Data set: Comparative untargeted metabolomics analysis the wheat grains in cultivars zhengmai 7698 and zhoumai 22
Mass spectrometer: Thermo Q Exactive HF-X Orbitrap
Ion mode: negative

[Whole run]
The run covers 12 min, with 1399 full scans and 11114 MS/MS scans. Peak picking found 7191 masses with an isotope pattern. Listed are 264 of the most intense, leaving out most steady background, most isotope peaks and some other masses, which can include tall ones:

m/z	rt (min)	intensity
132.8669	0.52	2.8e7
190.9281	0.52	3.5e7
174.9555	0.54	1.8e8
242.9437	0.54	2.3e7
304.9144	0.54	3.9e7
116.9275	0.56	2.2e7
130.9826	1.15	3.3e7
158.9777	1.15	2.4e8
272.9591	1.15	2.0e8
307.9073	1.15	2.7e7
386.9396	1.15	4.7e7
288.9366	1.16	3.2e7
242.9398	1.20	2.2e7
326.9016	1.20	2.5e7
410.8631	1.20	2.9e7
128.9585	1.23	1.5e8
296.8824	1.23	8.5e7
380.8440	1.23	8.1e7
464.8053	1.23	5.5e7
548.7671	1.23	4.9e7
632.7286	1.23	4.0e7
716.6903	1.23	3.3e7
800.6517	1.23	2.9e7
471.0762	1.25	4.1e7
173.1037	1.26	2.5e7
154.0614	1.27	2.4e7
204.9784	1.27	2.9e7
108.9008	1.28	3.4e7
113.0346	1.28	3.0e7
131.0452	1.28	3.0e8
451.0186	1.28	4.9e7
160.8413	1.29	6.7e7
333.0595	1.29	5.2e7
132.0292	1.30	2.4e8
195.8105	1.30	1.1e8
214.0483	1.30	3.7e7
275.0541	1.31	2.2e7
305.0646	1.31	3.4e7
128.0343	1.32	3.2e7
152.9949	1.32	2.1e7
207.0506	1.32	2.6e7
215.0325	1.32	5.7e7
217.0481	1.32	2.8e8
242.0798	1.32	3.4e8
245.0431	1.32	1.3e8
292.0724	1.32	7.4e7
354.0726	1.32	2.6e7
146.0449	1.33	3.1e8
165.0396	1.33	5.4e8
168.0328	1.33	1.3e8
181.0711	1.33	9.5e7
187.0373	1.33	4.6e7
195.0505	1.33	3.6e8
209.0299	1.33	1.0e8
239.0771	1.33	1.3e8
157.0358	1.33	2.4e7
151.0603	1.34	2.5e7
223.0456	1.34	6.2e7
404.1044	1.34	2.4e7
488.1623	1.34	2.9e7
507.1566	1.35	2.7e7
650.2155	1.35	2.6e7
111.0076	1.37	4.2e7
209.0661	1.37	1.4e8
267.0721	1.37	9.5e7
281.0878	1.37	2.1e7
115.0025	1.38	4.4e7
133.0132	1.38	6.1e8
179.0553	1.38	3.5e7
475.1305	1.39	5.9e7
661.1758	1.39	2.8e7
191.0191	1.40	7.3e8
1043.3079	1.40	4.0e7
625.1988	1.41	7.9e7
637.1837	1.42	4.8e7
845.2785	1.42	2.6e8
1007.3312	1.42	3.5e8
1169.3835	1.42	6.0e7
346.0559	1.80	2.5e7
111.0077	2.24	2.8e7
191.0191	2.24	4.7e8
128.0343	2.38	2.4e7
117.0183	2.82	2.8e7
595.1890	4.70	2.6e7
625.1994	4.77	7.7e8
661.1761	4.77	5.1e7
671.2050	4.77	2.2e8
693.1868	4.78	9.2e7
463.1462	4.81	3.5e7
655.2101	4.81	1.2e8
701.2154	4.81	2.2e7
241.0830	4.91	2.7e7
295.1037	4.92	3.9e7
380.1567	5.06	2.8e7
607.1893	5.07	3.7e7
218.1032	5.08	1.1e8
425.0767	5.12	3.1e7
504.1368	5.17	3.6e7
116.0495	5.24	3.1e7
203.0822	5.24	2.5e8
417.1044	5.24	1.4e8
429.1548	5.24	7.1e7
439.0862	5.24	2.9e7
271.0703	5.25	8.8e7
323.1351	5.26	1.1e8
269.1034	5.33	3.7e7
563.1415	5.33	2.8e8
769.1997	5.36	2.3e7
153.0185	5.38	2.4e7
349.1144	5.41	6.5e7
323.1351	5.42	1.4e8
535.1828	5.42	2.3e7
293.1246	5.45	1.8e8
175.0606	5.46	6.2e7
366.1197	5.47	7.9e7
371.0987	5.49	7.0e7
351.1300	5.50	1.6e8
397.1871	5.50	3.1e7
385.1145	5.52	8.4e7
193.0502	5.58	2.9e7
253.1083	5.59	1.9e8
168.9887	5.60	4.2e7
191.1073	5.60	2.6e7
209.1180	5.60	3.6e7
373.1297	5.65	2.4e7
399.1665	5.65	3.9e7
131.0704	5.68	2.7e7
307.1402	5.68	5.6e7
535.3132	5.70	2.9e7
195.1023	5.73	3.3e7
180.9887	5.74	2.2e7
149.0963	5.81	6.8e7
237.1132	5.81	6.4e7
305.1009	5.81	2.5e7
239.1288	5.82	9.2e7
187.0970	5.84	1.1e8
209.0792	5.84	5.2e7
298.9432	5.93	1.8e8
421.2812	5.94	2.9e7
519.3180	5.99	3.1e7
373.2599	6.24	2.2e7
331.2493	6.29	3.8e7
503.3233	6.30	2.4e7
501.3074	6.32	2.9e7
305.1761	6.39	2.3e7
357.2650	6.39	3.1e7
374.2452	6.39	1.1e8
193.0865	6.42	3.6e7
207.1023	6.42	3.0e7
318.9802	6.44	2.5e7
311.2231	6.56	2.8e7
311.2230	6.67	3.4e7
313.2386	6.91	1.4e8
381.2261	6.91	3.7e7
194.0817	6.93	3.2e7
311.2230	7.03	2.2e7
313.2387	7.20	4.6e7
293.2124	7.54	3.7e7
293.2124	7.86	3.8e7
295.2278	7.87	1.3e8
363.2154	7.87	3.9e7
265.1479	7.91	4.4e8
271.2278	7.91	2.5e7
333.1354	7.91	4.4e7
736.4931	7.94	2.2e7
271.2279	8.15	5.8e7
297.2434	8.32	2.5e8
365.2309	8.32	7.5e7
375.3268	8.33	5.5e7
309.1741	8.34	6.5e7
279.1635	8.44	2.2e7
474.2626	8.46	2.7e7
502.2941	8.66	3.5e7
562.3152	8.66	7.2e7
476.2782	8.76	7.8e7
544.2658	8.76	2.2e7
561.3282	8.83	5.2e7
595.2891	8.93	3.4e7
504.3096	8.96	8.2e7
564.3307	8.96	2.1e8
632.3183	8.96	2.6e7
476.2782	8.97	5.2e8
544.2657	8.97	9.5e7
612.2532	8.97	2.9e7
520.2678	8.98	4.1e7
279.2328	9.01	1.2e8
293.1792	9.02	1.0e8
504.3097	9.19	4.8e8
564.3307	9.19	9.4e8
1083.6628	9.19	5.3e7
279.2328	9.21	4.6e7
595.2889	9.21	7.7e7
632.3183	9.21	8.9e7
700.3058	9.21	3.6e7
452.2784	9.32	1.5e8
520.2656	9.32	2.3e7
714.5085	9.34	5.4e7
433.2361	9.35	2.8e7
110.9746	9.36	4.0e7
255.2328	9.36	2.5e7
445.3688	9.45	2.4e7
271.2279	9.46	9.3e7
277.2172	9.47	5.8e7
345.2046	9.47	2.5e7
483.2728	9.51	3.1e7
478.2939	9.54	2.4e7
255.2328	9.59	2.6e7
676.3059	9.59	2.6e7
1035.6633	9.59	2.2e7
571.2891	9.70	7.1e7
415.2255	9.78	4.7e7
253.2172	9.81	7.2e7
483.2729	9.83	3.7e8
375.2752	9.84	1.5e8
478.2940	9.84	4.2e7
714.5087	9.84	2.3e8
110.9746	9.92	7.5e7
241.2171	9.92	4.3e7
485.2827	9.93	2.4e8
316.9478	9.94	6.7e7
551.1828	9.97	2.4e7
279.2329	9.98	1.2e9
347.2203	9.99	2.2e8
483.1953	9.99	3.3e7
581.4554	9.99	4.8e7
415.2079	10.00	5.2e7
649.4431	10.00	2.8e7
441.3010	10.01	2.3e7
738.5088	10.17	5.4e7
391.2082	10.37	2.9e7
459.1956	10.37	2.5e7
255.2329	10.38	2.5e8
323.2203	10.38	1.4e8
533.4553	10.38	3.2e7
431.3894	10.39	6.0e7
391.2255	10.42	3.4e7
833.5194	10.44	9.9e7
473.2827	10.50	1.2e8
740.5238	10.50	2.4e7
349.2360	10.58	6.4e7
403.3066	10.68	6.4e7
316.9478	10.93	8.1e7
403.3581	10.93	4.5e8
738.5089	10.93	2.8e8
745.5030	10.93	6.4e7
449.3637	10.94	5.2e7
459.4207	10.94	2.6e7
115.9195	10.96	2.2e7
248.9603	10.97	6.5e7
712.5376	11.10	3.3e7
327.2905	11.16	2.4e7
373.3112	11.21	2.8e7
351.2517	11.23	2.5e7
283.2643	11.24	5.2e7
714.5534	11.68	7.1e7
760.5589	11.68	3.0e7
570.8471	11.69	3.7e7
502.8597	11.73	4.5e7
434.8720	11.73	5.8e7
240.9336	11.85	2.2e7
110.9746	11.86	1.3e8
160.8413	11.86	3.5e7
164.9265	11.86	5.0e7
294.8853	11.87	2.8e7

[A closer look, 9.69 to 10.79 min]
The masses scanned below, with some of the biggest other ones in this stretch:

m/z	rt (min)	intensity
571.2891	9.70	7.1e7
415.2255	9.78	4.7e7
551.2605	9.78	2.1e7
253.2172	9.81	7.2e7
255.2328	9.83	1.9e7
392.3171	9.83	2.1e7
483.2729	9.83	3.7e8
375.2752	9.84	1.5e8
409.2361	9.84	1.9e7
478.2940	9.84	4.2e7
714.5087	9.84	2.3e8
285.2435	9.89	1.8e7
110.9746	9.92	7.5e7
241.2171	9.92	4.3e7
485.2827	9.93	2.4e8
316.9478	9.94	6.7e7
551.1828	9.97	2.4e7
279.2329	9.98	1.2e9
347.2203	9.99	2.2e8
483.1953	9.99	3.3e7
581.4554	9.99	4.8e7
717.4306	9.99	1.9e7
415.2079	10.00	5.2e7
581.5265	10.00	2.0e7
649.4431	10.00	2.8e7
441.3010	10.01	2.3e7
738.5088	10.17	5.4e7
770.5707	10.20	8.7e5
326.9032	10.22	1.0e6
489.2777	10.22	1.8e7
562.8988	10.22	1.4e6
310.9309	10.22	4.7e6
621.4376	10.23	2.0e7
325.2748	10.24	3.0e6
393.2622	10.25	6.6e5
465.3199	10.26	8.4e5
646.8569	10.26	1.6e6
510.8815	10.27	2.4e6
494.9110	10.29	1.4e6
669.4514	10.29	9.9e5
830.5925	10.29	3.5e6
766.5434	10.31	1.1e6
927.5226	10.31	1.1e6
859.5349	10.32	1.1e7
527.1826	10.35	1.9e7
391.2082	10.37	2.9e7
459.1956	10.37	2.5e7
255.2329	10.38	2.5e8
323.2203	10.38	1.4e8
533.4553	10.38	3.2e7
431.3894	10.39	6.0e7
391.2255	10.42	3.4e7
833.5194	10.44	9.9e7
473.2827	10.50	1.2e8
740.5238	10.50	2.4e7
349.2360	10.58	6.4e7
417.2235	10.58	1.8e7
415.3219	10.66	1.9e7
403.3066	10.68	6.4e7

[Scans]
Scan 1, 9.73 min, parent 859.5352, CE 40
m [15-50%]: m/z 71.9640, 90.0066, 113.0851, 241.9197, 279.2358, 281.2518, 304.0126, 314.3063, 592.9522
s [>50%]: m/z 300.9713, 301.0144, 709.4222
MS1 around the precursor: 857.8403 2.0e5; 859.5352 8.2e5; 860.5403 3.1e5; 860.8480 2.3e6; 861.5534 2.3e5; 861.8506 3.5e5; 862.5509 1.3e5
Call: Tentative composition C45H80O13P-. Some main peaks are unassigned, so the spectrum may be mixed.

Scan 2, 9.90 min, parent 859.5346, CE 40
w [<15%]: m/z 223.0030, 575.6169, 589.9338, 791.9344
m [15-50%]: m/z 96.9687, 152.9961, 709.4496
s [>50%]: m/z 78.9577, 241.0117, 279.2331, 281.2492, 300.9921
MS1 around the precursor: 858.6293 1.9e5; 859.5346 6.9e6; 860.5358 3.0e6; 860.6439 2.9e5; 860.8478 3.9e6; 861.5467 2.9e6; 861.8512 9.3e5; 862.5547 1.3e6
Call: Ion formula C45H80O13P-; adduct and structure open. This scan alone may not settle the call.

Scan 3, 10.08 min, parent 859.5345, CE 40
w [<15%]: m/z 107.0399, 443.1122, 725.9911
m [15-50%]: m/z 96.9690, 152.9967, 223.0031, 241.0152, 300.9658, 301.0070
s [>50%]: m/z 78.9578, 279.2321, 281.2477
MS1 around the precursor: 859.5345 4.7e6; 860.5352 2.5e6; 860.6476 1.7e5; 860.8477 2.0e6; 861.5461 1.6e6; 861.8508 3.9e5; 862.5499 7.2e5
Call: Likely formula C45H81O13P ([M-H]-, ion C45H80O13P-). Class: Glycerophospholipids.
Peak assignments:
  78.9578: O3P-
  96.9690: H2O4P-
  279.2321: C18H31O2-
  281.2477: C18H33O2-

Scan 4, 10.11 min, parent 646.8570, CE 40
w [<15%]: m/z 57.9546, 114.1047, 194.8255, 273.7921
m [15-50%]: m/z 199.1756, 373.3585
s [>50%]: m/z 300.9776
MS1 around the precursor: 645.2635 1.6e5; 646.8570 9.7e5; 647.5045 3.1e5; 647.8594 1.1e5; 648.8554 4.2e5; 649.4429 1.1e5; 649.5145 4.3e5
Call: Reads as inorganic or metal-containing ion.

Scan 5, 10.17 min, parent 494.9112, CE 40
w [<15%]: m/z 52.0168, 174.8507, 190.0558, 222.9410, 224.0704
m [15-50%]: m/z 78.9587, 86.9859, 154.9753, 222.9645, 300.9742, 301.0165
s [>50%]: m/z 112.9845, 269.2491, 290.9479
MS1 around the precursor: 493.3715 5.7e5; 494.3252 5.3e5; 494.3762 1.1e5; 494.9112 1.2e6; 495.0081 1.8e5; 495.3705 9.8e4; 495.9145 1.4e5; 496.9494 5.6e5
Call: Reads as inorganic or metal-containing ion.

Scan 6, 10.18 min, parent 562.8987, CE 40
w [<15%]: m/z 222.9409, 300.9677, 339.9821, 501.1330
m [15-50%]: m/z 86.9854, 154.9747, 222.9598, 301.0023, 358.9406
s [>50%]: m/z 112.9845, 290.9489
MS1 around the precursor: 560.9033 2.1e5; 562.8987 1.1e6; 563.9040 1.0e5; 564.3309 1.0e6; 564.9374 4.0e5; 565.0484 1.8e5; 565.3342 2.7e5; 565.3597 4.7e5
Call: Reads as inorganic or metal-containing ion.

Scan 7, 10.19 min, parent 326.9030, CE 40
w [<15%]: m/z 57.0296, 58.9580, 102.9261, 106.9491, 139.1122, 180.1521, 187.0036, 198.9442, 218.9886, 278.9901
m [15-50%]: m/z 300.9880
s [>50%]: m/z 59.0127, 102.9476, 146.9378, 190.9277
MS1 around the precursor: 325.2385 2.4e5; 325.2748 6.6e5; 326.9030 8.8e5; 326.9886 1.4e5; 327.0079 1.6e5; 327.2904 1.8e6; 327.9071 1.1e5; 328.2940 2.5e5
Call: Reads as inorganic or metal-containing ion. The spectrum may be mixed.

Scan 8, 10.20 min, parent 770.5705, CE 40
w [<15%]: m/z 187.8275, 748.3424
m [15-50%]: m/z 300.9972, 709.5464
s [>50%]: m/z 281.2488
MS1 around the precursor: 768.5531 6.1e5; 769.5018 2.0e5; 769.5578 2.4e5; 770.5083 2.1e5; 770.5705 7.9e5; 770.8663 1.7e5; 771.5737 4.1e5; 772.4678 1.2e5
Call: Tentative composition C43H81NO8P-.

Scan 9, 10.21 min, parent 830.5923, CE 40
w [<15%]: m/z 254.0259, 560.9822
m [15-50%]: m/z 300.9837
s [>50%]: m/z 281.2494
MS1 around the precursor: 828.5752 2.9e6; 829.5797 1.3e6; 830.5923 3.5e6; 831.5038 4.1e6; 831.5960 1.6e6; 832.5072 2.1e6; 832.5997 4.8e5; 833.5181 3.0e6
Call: Ion formula C45H85NO10P-; adduct and structure open.

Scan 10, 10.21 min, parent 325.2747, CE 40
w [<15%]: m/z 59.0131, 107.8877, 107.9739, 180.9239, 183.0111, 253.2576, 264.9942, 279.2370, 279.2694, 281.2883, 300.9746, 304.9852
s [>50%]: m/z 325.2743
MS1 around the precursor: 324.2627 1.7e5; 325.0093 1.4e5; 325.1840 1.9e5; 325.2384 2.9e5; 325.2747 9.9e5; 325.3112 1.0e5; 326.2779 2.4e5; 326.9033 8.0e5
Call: Tentative composition C20H37O3-.

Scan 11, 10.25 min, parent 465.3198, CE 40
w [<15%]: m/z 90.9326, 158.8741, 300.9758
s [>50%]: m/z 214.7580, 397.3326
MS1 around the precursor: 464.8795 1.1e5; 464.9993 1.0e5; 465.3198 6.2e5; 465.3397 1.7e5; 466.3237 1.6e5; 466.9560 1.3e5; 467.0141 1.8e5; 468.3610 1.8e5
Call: Tentative composition C27H45O6-. This ion alone may not settle the call.

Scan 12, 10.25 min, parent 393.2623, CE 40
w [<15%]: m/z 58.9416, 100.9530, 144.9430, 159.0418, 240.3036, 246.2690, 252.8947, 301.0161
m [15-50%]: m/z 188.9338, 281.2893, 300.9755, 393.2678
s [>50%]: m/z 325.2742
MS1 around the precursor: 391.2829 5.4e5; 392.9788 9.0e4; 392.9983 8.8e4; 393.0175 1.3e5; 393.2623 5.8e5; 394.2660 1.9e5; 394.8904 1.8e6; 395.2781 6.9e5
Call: Tentative composition C21H38NaO5-. This ion alone may not settle the call.

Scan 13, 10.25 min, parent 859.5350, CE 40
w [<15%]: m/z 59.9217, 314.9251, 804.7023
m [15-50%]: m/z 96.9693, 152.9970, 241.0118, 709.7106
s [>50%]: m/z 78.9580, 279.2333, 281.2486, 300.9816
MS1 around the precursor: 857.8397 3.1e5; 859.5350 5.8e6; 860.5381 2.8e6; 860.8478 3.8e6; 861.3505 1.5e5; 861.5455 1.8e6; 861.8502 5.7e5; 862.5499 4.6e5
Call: Ion formula C45H80O13P-; adduct and structure open.

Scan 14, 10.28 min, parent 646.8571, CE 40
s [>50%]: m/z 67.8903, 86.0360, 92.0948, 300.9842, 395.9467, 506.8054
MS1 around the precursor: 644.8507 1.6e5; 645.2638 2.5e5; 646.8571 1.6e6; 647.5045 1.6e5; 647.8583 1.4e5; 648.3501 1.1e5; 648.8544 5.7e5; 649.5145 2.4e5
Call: Reads as inorganic or metal-containing ion.

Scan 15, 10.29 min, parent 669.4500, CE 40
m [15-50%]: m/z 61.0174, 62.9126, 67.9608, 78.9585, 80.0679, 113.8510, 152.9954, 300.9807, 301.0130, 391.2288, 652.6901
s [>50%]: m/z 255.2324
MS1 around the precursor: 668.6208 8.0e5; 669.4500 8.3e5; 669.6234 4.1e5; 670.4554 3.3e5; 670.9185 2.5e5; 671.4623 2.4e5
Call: Ion formula C37H66O8P-; adduct and structure open.

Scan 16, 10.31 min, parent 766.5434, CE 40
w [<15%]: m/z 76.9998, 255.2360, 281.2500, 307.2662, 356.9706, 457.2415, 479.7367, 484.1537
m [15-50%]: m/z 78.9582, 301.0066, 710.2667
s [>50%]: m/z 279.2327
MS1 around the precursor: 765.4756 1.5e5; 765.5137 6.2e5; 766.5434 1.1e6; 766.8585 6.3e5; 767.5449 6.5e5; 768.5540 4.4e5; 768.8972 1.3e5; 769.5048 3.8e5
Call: Ion formula C43H77NO8P-; adduct and structure open.

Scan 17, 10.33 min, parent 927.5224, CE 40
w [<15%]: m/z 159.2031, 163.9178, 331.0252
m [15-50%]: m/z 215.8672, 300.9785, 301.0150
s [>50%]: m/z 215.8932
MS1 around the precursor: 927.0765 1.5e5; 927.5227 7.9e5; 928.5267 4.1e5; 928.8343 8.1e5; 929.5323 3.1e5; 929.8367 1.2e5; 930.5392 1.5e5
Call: This mass peaks at the same time as that of scan 3, and the two masses fit one molecule, C45H81O13P, as [M-H]- there and [M-H+HCOONa]- here. Without that clue: Tentative composition C48H80O15P-. This scan alone may not settle the call. Some main peaks are unassigned, so the spectrum may be mixed.

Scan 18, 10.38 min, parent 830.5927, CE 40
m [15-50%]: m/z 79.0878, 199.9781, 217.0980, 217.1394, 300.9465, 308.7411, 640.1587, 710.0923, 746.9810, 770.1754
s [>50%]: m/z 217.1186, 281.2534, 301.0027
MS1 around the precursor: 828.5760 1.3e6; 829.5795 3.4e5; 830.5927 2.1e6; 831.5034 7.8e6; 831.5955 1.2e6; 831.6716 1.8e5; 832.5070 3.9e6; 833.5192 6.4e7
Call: Tentative composition C45H85NO10P-. Some main peaks are unassigned, so the spectrum may be mixed.

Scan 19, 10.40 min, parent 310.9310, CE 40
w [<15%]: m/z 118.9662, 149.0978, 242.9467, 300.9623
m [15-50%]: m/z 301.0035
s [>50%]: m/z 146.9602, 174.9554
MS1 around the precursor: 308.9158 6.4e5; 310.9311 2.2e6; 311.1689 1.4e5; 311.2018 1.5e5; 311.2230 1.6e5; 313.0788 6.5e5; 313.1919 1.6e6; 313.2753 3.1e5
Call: Reads as inorganic or metal-containing ion.

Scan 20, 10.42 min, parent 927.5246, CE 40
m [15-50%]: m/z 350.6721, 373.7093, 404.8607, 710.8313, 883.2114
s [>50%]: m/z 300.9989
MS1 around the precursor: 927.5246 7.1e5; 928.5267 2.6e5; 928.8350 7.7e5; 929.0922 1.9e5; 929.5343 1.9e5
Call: This mass peaks at the same time as that of scan 3, and the two masses fit one molecule, C45H81O13P, as [M-H]- there and [M-H+HCOONa]- here. Without that clue: Tentative composition C48H80O15P-. This scan alone may not settle the call. Some main peaks are unassigned, so the spectrum may be mixed.

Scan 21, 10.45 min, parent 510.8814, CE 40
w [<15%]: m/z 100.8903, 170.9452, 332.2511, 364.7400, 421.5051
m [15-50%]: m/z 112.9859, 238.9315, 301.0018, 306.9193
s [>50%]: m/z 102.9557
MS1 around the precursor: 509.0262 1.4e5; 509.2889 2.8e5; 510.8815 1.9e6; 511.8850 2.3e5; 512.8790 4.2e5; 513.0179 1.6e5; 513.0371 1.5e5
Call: Reads as inorganic or metal-containing ion.

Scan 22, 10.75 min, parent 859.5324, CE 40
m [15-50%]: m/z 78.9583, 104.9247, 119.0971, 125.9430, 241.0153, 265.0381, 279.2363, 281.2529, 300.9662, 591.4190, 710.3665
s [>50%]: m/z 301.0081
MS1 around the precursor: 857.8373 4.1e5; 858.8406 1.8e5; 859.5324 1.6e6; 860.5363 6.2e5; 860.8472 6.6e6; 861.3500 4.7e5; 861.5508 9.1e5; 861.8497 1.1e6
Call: Likely formula C45H81O13P ([M-H]-, ion C45H80O13P-). Some main peaks are unassigned, so the spectrum may be mixed.

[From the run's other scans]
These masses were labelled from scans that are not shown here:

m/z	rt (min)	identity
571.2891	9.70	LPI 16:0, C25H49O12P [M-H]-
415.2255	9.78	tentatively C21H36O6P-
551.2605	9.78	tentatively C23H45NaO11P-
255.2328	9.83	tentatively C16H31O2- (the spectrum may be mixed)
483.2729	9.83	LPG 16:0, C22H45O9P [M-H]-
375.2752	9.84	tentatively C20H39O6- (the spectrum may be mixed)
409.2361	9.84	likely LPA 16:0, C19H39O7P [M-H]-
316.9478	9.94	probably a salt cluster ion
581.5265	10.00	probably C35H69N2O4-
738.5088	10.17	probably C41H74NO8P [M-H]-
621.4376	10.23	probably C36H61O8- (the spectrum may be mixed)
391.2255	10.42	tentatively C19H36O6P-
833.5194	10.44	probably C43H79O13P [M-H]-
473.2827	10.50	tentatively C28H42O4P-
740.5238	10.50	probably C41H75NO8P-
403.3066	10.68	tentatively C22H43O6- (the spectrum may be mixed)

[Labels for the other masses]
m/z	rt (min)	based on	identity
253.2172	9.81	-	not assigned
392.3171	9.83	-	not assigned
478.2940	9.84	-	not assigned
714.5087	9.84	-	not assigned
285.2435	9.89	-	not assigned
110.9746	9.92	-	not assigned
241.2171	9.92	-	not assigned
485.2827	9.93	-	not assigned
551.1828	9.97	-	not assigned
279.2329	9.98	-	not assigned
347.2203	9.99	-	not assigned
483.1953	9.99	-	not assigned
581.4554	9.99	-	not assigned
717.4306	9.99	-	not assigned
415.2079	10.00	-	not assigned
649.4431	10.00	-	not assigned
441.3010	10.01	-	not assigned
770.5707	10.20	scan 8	tentatively C43H81NO8P-
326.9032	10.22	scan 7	probably an inorganic or metal-containing ion
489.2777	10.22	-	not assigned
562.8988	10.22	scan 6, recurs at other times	probably an inorganic or metal-containing ion (perhaps background, or a peak's tail)
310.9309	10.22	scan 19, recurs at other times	probably an inorganic or metal-containing ion (perhaps background, or a peak's tail)
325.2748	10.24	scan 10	tentatively C20H37O3-
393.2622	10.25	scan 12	tentatively C21H38NaO5-
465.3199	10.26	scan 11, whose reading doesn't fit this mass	not assigned
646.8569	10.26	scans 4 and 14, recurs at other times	probably an inorganic or metal-containing ion (perhaps background, or a peak's tail)
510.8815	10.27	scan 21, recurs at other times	probably an inorganic or metal-containing ion (perhaps background, or a peak's tail)
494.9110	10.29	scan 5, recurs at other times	probably an inorganic or metal-containing ion (perhaps background, or a peak's tail)
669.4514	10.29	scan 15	probably C37H66O8P-
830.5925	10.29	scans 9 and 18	probably C45H85NO10P-
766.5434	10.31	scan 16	probably C43H77NO8P-
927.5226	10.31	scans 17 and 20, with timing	tentatively C48H80O15P- (the spectrum may be mixed), though it may just be [M-H+HCOONa]- of the molecule that gives 859.5349 (C45H81O13P)
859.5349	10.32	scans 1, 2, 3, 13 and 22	probably C45H81O13P [M-H]-
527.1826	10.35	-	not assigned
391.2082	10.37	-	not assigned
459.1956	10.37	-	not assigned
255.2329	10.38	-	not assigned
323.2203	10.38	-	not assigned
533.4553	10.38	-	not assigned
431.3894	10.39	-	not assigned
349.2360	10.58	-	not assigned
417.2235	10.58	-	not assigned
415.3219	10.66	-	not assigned